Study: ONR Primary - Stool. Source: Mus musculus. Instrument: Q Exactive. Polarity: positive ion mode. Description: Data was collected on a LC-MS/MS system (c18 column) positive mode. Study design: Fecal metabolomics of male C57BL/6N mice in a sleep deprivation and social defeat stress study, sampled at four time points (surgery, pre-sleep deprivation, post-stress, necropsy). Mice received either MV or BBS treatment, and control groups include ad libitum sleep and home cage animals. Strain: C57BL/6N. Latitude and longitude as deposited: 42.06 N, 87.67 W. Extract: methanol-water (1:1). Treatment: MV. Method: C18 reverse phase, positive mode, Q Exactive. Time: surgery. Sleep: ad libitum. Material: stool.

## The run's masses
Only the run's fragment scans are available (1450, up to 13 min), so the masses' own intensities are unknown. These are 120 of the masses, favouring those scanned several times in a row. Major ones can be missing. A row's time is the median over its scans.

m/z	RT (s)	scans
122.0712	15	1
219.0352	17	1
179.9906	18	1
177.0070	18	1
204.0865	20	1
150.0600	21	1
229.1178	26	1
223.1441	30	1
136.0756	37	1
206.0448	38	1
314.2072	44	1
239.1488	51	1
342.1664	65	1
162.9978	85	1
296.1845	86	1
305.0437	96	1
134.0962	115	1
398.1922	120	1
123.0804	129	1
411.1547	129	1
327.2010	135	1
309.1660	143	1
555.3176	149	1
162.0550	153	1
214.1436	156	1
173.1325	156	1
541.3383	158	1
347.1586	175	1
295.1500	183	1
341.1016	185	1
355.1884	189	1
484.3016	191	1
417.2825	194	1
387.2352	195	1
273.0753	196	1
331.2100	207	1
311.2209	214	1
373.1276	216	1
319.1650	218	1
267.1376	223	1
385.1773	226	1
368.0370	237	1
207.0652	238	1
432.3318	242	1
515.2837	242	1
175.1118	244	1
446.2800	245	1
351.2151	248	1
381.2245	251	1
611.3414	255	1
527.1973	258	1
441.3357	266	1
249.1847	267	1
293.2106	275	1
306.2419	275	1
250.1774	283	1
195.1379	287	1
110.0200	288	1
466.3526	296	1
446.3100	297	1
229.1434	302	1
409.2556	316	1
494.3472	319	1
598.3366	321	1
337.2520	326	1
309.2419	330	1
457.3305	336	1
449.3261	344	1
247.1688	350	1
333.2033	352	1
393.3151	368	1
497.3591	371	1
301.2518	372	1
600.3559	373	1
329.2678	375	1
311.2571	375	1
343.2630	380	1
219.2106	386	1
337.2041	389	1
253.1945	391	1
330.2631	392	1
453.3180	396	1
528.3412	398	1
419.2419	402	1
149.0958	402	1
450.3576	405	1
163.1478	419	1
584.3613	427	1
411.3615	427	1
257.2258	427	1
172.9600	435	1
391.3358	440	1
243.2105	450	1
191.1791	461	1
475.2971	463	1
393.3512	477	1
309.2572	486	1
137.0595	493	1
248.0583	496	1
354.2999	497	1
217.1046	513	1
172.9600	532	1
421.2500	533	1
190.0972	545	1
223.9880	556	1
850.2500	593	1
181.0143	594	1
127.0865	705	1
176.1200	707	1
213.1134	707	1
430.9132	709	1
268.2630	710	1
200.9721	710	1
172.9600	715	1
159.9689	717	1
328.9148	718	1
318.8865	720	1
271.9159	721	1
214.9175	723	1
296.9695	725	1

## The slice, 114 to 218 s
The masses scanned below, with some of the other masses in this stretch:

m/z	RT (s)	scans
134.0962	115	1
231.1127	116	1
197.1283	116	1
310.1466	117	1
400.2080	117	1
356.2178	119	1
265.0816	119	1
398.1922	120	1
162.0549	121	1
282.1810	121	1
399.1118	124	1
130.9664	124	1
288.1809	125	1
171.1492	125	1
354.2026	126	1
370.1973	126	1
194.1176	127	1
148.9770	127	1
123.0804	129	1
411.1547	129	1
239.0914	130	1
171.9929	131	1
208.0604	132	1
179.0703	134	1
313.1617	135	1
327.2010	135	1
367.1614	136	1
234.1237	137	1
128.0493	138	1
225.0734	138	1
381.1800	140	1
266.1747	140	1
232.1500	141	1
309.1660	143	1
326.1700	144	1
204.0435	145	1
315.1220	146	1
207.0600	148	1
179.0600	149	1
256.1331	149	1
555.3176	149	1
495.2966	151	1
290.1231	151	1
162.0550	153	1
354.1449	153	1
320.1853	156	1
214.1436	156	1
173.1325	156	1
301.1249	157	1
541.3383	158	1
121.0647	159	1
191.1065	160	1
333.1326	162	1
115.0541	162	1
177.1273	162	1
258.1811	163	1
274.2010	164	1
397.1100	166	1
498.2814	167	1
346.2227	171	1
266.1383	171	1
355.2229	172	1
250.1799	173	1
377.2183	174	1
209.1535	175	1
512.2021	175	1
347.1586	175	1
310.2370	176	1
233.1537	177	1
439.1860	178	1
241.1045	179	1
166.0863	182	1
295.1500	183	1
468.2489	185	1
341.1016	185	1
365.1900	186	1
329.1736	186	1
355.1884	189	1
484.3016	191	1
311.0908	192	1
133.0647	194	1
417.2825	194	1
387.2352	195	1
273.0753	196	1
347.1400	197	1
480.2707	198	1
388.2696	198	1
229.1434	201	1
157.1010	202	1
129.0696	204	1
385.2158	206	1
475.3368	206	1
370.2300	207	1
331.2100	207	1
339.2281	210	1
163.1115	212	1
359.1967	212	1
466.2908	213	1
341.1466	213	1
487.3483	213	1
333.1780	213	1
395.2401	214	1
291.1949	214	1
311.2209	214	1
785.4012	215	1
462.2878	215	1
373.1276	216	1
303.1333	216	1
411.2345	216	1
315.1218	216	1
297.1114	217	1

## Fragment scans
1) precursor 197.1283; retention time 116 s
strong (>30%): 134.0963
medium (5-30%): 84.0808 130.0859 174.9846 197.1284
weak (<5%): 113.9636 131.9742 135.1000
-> [M+H]+ of C10H16N2O2, probably alpha-Amino-1H-pyrrole-1-hexanoic acid, NC(CCCCn1cccc1)C(=O)O. (p = 0.72). Class: Carboxylic acids and derivatives.
Chance of each structure for C10H16N2O2 [M+H]+:
0.72 alpha-Amino-1H-pyrrole-1-hexanoic acid, NC(CCCCn1cccc1)C(=O)O
0.28 not listed
Peak assignments:
197.1284 precursor
134.0963 C9H12N+ loss of CH5NO2
130.0859 C6H12NO2+ loss of C4H5N
84.0808 C5H10N+

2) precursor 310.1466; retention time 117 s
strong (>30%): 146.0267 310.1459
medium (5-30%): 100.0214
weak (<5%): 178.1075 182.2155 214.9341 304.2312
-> Best ion formula, uncertain: C16H24NO3S+. A better scan would help confirm this. (p = 0.76).
Peak assignments:
310.1459 precursor
146.0267 C5H8NO2S+
100.0214 C4H6NS+

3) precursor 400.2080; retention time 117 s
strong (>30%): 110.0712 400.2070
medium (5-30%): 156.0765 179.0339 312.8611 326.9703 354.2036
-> Ion C18H30N3O7+, likely [M+H]+ of C18H29N3O7; structure open. A better scan would help confirm this. (p = 0.74).
Chance of each structure for C18H29N3O7 [M+H]+:
0.09 O=C(CCCCCCCC(=O)OCC(O)CO)NC(Cc1cnc[nH]1)C(=O)O (in silico)
0.03 CCC(CO)(CO)COC(=O)CCCCC(=O)NC(Cc1cnc[nH]1)C(=O)O (in silico)
0.88 not listed
Peak assignments:
400.2070 precursor
354.2036 C17H28N3O5+ loss of CH2O2
179.0339 C9H7O4+
156.0765 C6H10N3O2+
110.0712 C5H8N3+

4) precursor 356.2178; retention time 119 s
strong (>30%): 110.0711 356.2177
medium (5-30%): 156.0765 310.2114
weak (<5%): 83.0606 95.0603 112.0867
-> Ion C17H30N3O5+, likely [M+H]+ of C17H29N3O5; structure open. (p = 0.77). Class: Carboxylic acids and derivatives. A better scan would help confirm this.
Peak assignments:
356.2177 precursor
310.2114 C16H28N3O3+ loss of CH2O2
156.0765 C6H10N3O2+
112.0867 C5H10N3+
110.0711 C5H8N3+
95.0603 C5H7N2+

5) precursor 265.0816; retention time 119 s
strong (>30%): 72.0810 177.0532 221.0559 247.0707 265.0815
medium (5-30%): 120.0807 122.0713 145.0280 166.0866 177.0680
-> Best ion formula, uncertain: C12H13N2O5+. (p = 0.64).
Peak assignments:
265.0815 precursor
247.0707 C12H11N2O4+ loss of H2O
221.0559 C10H9N2O4+ loss of C2H4O
166.0866 C9H12NO2+ loss of C3HNO3
145.0280 C9H5O2+
120.0807 C8H10N+

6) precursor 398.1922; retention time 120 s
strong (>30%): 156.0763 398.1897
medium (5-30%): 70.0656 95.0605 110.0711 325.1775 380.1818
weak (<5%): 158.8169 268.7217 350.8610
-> Ion C18H28N3O7+, likely [M+H]+ of C18H27N3O7; structure open. A better scan would help confirm this. (p = 0.87).
Peak assignments:
398.1897 precursor
380.1818 C18H26N3O6+ loss of H2O
156.0763 C6H10N3O2+
110.0711 C5H8N3+
95.0605 C5H7N2+
70.0656 C4H8N+

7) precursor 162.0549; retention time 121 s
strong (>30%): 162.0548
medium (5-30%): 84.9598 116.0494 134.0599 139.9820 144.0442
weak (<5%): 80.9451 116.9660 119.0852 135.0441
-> Best ion formula, uncertain: C9H8NO2+. (p = 0.60).
Chance of each structure for C9H7NO2 [M+H]+:
0.06 quinoline-2,6-diol, Oc1ccc2nc(O)ccc2c1
0.04 Quinoline-4,8-diol, Oc1ccnc2c(O)cccc12
0.04 2,8-Quinolinediol, O=c1ccc2cccc(O)c2[nH]1
0.04 2,4-Quinolinediol, Oc1cc(O)c2ccccc2n1
0.82 not listed
Peak assignments:
162.0548 precursor
144.0442 C9H6NO+ loss of H2O
135.0441 C8H7O2+ loss of HCN
134.0599 C8H8NO+ loss of CO
116.0494 C8H6N+ loss of CH2O2

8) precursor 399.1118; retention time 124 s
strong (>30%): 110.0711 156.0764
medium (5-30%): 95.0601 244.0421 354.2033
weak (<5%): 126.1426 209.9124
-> Tentative formulas, best first: C19H19N4O4S+, score 0.54. The first would be C19H18N4O4S as [M+H]+. Assuming C19H19N4O4S+: fragment formulas: 244.0421 C13H10NO2S+, 156.0764 C6H10N3O2+, 110.0711 C5H8N3+, 95.0601 C5H7N2+.

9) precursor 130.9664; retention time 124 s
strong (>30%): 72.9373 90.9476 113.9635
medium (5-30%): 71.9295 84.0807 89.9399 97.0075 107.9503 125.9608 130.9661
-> Likely inorganic or metal-containing ion. (p = 0.80)

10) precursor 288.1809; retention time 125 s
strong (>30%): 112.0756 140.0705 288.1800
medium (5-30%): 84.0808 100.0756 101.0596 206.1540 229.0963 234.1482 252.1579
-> Ion C14H26NO5+, likely [M+H]+ of C14H25NO5; structure open. A better scan would help confirm this. (p = 0.76).
Peak assignments:
288.1800 precursor
234.1482 C14H20NO2+ loss of 3 H2O
206.1540 C13H20NO+
140.0705 C7H10NO2+
112.0756 C6H10NO+
101.0596 C5H9O2+
100.0756 C5H10NO+
84.0808 C5H10N+

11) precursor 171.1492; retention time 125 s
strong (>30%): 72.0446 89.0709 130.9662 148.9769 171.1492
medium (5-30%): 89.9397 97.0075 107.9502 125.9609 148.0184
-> Best ion formula, uncertain: C9H19N2O+. Much of the strong signal is not assigned to this ion.

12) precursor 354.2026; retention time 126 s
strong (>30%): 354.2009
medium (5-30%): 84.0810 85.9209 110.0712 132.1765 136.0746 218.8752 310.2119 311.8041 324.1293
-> Best ion formula, uncertain: C17H28N3O5+. A better scan would help confirm this. (p = 0.68).
Chance of each structure for C17H27N3O5 [M+H]+:
0.08 O=C(O)CCCCCCCCCC(=O)NC(Cc1cnc[nH]1)C(=O)O (in silico)
0.06 CCCCCC1OC(O)CC1n1cnc(CC(NC(C)=O)C(=O)O)c1
0.86 not listed
Peak assignments:
354.2009 precursor
310.2119 C16H28N3O3+ loss of CO2
136.0746 C8H10NO+
110.0712 C5H8N3+
84.0810 C5H10N+

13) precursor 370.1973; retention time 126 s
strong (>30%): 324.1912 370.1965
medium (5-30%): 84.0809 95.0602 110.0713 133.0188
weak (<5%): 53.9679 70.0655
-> Ion C17H28N3O6+, likely [M+H]+ of C17H27N3O6; structure open. (p = 0.87). Class: Carboxylic acids and derivatives.
Chance of each structure for C17H27N3O6 [M+H]+:
0.09 O=C(O)CCCCCCCCC(O)C(=O)NC(Cc1cnc[nH]1)C(=O)O (in silico)
0.05 O=C(O)CCCCCCCC(O)CC(=O)NC(Cc1cnc[nH]1)C(=O)O (in silico)
0.86 not listed
Peak assignments:
370.1965 precursor
324.1912 C16H26N3O4+ loss of CH2O2
110.0713 C5H8N3+
95.0602 C5H7N2+
84.0809 C5H10N+
70.0655 C4H8N+

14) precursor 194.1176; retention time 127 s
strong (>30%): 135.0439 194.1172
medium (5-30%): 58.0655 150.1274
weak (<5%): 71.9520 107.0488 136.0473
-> Tentatively (4-carboxyphenyl)methyl-trimethylazanium, C[N+](C)(C)Cc1ccc(C(=O)O)cc1 or a related isomer (C11H16NO2, [M]+). (p = 0.52).
Chance of each structure for C11H16NO2 [M]+:
0.50 (4-carboxyphenyl)methyl-trimethylazanium, C[N+](C)(C)Cc1ccc(C(=O)O)cc1
0.06 (3-carboxyphenyl)methyl-trimethylazanium, C[N+](C)(C)Cc1cccc(C(=O)O)c1
0.44 not listed
Peak assignments:
194.1172 precursor
150.1274 C10H16N+ loss of CO2
135.0439 C8H7O2+ loss of C3H9N
58.0655 C3H8N+

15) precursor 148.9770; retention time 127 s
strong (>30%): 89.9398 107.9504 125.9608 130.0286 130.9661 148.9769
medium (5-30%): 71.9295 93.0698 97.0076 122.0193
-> Likely inorganic or metal-containing ion. (p = 0.80)

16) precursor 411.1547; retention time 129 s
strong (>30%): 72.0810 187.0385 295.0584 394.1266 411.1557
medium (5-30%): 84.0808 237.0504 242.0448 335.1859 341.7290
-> Tentative formulas, best first: C22H23N2O6+, score 0.84; C14H27N4O8S+, score 0.09. Assuming C22H23N2O6+: fragments: 394.1266 C22H20NO6+, 295.0584 C17H11O5+, 242.0448 C13H8NO4+, 237.0504 C10H9N2O5+, 187.0385 C11H7O3+, 84.0808 C5H10N+, 72.0810 C4H10N+.

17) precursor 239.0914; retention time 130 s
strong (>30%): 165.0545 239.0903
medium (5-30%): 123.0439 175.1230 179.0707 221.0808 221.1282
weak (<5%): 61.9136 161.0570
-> Ion C12H15O5+, likely [M+H]+ of C12H14O5; structure open. A better scan would help confirm this. (p = 0.70).
Peak assignments:
239.0903 precursor
221.0808 C12H13O4+ loss of H2O
179.0707 C10H11O3+ loss of C2H4O2
165.0545 C9H9O3+ loss of C3H6O2
123.0439 C7H7O2+

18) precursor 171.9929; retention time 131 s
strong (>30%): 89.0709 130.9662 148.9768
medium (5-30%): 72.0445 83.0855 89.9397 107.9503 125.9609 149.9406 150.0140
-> Likely inorganic or metal-containing ion. (p = 0.80)

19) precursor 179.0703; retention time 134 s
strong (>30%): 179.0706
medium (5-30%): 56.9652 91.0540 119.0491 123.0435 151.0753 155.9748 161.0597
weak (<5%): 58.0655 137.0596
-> Ion C10H11O3+, likely [M+H]+ of C10H10O3; structure open. (p = 0.88).
Chance of each structure for C10H10O3 [M+H]+:
0.17 5,6-dihydroxy-2-methyl-2,3-dihydroinden-1-one, CC1Cc2cc(O)c(O)cc2C1=O
0.04 3-(3,4-dihydroxyphenyl)-2-methylprop-2-enal, CC(C=O)=Cc1ccc(O)c(O)c1
0.03 6,7-dihydroxy-3,4-dihydro-2H-naphthalen-1-one, O=C1CCCc2cc(O)c(O)cc21
0.76 not listed
Peak assignments:
179.0706 precursor
161.0597 C10H9O2+ loss of H2O
151.0753 C9H11O2+ loss of CO
137.0596 C8H9O2+ loss of C2H2O
123.0435 C7H7O2+ loss of C3H4O
119.0491 C8H7O+ loss of C2H4O2
91.0540 C7H7+ loss of C3H4O3

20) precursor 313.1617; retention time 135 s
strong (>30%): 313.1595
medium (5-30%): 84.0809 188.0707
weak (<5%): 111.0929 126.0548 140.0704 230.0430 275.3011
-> Fragments with one fitting formula: 140.0704 C7H10NO2+, 126.0548 C6H8NO2+, 84.0809 C5H10N+.

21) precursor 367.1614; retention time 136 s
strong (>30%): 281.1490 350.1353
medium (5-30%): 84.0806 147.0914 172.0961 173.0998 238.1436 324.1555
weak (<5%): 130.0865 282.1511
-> Best ion formula, uncertain: C16H23N4O6+. A better scan would help confirm this. (p = 0.79).
Peak assignments:
350.1353 C16H20N3O6+ loss of NH3
324.1555 C15H22N3O5+ loss of HNCO
281.1490 C14H21N2O4+ loss of C2H2N2O2
238.1436 C13H20NO3+
172.0961 C8H14NO3+
147.0914 C9H11N2+
130.0865 C6H12NO2+
84.0806 C5H10N+

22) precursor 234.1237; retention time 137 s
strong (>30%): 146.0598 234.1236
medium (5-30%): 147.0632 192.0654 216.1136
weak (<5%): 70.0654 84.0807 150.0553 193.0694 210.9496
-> Composition C12H16N3O2+; not identified further. A better scan would help confirm this. (p = 0.95).
Peak assignments:
234.1236 precursor
216.1136 C12H14N3O+ loss of H2O
150.0553 C8H8NO2+ loss of C4H8N2
146.0598 C9H8NO+ loss of C3H8N2O
84.0807 C5H10N+
70.0654 C4H8N+

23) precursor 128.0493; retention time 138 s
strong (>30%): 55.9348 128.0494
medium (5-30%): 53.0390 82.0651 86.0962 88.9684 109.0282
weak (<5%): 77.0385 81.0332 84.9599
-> Composition C9H6N+; not identified further. Another ion of the same compound would help confirm this.

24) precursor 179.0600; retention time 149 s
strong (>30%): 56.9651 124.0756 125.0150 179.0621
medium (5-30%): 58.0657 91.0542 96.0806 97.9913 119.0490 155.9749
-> Fragments with one fitting formula: 96.0806 C6H10N+, 58.0657 C3H8N+.

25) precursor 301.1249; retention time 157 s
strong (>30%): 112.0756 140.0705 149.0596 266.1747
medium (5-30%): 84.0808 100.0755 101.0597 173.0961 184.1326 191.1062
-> Fragments with one fitting formula: 101.0597 C5H9O2+, 100.0755 C5H10NO+, 84.0808 C5H10N+.

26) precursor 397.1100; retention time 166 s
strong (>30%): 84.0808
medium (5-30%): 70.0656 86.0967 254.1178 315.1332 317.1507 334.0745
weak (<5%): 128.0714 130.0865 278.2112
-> Fragments with one fitting formula: 86.0967 C5H12N+, 84.0808 C5H10N+, 70.0656 C4H8N+.

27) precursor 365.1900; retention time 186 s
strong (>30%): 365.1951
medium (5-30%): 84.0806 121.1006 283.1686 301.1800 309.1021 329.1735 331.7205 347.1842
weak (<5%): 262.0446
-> Fragments with one fitting formula: 121.1006 C9H13+, 84.0806 C5H10N+.

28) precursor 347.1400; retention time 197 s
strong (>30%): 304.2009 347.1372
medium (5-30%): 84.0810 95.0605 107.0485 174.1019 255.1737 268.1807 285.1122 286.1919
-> Fragments with one fitting formula: 95.0605 C5H7N2+, 84.0810 C5H10N+.

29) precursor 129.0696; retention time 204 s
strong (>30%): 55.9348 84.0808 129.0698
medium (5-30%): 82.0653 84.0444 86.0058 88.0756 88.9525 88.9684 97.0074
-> Unassigned.

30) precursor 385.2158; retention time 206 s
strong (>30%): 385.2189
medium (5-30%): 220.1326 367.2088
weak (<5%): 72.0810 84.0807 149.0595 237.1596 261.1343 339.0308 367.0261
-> Tentative formulas, best first: C15H33N2O9+, score 0.13. Fragments with one fitting formula: 84.0807 C5H10N+, 72.0810 C4H10N+.

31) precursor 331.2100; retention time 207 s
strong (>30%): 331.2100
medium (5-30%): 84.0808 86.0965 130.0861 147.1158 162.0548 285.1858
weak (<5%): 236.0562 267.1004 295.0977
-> Fragments with one fitting formula: 130.0861 C6H12NO2+, 86.0965 C5H12N+, 84.0808 C5H10N+.

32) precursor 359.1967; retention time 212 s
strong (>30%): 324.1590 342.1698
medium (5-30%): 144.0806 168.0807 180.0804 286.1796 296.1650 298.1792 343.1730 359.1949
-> Ion C20H27N2O4+, likely [M+H]+ of C20H26N2O4; structure open. (p = 0.90).
Chance of each structure for C20H26N2O4 [M+H]+:
0.17 O=C(O)CCCCCCCC1NC(C(=O)O)Cc2c1[nH]c1ccccc21 (in silico)
0.83 not listed
Peak assignments:
359.1949 precursor
342.1698 C20H24NO4+ loss of NH3
324.1590 C20H22NO3+ loss of H2O + NH3
298.1792 C19H24NO2+ loss of CH3NO2
296.1650 C19H22NO2+ loss of CH5NO2
286.1796 C18H24NO2+ loss of C2H3NO2
180.0804 C13H10N+
168.0807 C12H10N+
144.0806 C10H10N+

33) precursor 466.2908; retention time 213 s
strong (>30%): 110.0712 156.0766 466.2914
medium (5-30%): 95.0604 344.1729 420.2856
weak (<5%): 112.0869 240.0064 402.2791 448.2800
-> Best ion formula, uncertain: C24H40N3O6+. (p = 0.64).
Peak assignments:
466.2914 precursor
420.2856 C23H38N3O4+ loss of CH2O2
156.0766 C6H10N3O2+
110.0712 C5H8N3+
95.0604 C5H7N2+

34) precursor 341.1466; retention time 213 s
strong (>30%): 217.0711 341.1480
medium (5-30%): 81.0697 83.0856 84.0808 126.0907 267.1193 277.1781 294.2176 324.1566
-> Best ion formula, uncertain: C17H22N2NaO4+. (p = 0.74).
Peak assignments:
341.1480 precursor
217.0711 C10H12NNaO3+•
126.0907 C7H12NO+
84.0808 C5H10N+
83.0856 C6H11+
81.0697 C6H9+

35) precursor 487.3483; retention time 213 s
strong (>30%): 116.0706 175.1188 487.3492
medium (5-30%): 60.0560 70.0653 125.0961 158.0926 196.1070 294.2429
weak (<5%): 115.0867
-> Tentative formulas, best first: C24H47N4O6+, score 0.13. Fragments with one fitting formula: 125.0961 C8H13O+, 116.0706 C5H10NO2+, 115.0867 C5H11N2O+, 70.0653 C4H8N+.

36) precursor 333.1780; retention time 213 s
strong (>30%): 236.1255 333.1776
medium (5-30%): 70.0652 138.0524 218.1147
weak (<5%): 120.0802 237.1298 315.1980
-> Best ion formula, uncertain: C16H26N2NaO4+. (p = 0.66).
Peak assignments:
333.1776 precursor
236.1255 C11H19NNaO3+ loss of C5H7NO
218.1147 C11H17NNaO2+
138.0524 C5H9NNaO2+
70.0652 C4H8N+

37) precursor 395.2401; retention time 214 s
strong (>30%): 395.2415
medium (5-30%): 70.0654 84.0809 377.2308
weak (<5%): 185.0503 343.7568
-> Losses from the precursor: H2O to 377.2308. Fragments with one fitting formula: 84.0809 C5H10N+, 70.0654 C4H8N+.

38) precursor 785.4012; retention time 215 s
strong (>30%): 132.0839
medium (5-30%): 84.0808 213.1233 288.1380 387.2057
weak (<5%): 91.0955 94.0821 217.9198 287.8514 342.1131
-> Best ion formula, uncertain: C38H57N8O8S+. (p = 0.80).
Peak assignments:
132.0839 C6H14NS+
84.0808 C5H10N+

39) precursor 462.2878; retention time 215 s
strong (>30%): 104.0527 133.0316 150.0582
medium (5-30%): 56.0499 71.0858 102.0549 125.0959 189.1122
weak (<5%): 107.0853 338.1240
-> Best ion formula, uncertain: C23H44NO6S+. (p = 0.72).
Peak assignments:
189.1122 C9H17O4+
150.0582 C5H12NO2S+
133.0316 C5H9O2S+
125.0959 C8H13O+
107.0853 C8H11+
104.0527 C4H10NS+
102.0549 C4H8NO2+
71.0858 C5H11+
56.0499 C3H6N+

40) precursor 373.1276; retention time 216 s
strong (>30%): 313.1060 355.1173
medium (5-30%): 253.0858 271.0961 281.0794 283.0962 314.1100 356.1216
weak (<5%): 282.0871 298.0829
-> Ion C20H21O7+, likely [M+H]+ of C20H20O7; structure open. (p = 0.88).
Peak assignments:
355.1173 C20H19O6+ loss of H2O
313.1060 C18H17O5+ loss of C2H4O2
283.0962 C17H15O4+ loss of C3H6O3
281.0794 C17H13O4+ loss of C3H8O3
271.0961 C16H15O4+
253.0858 C16H13O3+

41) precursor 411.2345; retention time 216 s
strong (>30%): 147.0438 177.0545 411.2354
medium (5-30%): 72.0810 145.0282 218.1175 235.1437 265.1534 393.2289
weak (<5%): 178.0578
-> Best ion formula, uncertain: C20H36NaO7+. A better scan would help confirm this. (p = 0.72).
Peak assignments:
411.2354 precursor
177.0545 C10H9O3+
147.0438 C9H7O2+
145.0282 C9H5O2+

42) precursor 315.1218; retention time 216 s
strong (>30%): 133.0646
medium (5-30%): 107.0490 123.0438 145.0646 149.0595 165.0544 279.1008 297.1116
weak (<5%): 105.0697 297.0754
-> Ion C18H19O5+, likely [M+H]+ of C18H18O5; structure open. (p = 0.99). Class: Furanoid lignans.
Chance of each structure for C18H18O5 [M+H]+:
0.26 5-Hydroxyenterolactone, O=C1OCC(Cc2cccc(O)c2)C1Cc1cc(O)cc(O)c1
0.10 4'-Hydroxyenterolactone, O=C1OCC(Cc2ccc(O)c(O)c2)C1Cc1cccc(O)c1
0.08 4-Hydroxyenterolactone, O=C1OCC(Cc2cccc(O)c2)C1Cc1ccc(O)c(O)c1
0.04 6'-Hydroxyenterolactone, O=C1OCC(Cc2cc(O)ccc2O)C1Cc1cccc(O)c1
0.04 6-Hydroxyenterolactone, O=C1OCC(Cc2cccc(O)c2)C1Cc1cc(O)ccc1O
0.48 not listed
Peak assignments:
297.1116 C18H17O4+ loss of H2O
279.1008 C18H15O3+ loss of 2 H2O
165.0544 C9H9O3+
149.0595 C9H9O2+
145.0646 C10H9O+
133.0646 C9H9O+
123.0438 C7H7O2+
107.0490 C7H7O+
105.0697 C8H9+

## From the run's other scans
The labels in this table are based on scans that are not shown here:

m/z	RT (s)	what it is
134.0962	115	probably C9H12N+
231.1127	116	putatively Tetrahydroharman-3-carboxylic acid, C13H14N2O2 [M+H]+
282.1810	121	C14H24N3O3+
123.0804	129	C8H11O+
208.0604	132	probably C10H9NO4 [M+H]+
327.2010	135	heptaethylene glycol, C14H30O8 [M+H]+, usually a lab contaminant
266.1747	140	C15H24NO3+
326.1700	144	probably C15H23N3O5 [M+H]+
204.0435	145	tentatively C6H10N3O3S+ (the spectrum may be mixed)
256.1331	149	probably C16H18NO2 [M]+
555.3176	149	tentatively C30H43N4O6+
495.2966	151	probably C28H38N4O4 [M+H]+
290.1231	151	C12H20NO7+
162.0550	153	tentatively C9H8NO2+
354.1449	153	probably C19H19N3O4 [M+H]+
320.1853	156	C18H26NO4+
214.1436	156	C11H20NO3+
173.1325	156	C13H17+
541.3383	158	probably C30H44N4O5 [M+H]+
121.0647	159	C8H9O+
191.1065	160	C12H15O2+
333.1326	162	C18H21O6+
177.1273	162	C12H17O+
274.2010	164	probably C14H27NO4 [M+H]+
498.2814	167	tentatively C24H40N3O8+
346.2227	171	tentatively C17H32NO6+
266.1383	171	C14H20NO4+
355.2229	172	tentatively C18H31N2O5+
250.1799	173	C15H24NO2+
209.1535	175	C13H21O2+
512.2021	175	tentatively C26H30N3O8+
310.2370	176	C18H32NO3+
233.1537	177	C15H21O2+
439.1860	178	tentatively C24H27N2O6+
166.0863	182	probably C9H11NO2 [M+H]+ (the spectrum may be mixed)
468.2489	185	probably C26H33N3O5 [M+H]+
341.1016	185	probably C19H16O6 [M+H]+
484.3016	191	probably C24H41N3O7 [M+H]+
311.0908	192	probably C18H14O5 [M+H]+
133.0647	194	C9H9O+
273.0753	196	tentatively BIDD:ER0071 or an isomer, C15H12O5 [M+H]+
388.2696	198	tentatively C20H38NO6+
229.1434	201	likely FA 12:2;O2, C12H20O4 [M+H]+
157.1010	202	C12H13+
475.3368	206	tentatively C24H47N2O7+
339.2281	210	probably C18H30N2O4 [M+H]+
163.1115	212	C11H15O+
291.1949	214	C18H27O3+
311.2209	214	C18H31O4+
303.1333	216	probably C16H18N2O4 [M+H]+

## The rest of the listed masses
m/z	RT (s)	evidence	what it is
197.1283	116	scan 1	likely alpha-Amino-1H-pyrrole-1-hexanoic acid, C10H16N2O2 [M+H]+
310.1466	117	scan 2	tentatively C16H24NO3S+
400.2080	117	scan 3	probably C18H29N3O7 [M+H]+
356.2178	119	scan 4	probably C17H29N3O5 [M+H]+
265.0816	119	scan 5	tentatively C12H13N2O5+
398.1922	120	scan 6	probably C18H27N3O7 [M+H]+
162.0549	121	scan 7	tentatively C9H8NO2+
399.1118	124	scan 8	unknown
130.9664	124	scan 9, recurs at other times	probably an inorganic or metal-containing ion (perhaps background, or a peak's tail)
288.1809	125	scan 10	probably C14H25NO5 [M+H]+
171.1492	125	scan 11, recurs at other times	tentatively C9H19N2O+ (the spectrum may be mixed) (perhaps background, or a peak's tail)
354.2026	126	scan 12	tentatively C17H28N3O5+
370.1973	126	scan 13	probably C17H27N3O6 [M+H]+
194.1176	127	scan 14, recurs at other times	tentatively (4-carboxyphenyl)methyl-trimethylazanium or an isomer, C11H16NO2 [M]+, usually a lab contaminant (perhaps background, or a peak's tail)
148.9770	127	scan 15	probably an inorganic or metal-containing ion
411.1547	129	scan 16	unknown
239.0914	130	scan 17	probably C12H14O5 [M+H]+
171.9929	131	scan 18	probably an inorganic or metal-containing ion
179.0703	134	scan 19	probably C10H10O3 [M+H]+
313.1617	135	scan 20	unknown
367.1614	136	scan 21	tentatively C16H23N4O6+
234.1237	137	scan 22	probably C12H16N3O2+
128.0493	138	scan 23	probably C9H6N+
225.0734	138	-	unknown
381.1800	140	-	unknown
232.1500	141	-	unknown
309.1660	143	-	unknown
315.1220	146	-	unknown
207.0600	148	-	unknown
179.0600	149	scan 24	unknown
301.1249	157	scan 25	unknown
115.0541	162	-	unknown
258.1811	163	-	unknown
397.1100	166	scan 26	unknown
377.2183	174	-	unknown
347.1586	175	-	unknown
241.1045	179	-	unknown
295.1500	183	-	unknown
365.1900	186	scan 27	unknown
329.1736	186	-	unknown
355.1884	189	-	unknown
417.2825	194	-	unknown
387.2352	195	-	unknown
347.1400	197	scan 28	unknown
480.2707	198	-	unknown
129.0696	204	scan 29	unknown
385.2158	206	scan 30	unknown
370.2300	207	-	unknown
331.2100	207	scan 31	unknown
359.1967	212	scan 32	probably C20H26N2O4 [M+H]+
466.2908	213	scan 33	tentatively C24H40N3O6+
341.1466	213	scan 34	tentatively C17H22N2NaO4+
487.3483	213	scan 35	unknown
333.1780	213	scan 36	tentatively C16H26N2NaO4+
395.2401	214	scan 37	unknown
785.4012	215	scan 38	tentatively C38H57N8O8S+
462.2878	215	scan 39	tentatively C23H44NO6S+
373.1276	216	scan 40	probably C20H20O7 [M+H]+
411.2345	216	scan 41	tentatively C20H36NaO7+
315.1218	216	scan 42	probably C18H18O5 [M+H]+
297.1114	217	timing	probably [M+H-H2O]+ of the molecule that gives 315.1218 (C18H18O5)

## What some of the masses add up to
- At 216 s, 2 masses probably come from one molecule, C18H18O5: 315.1218 [M+H]+ and 297.1114 [M+H-H2O]+.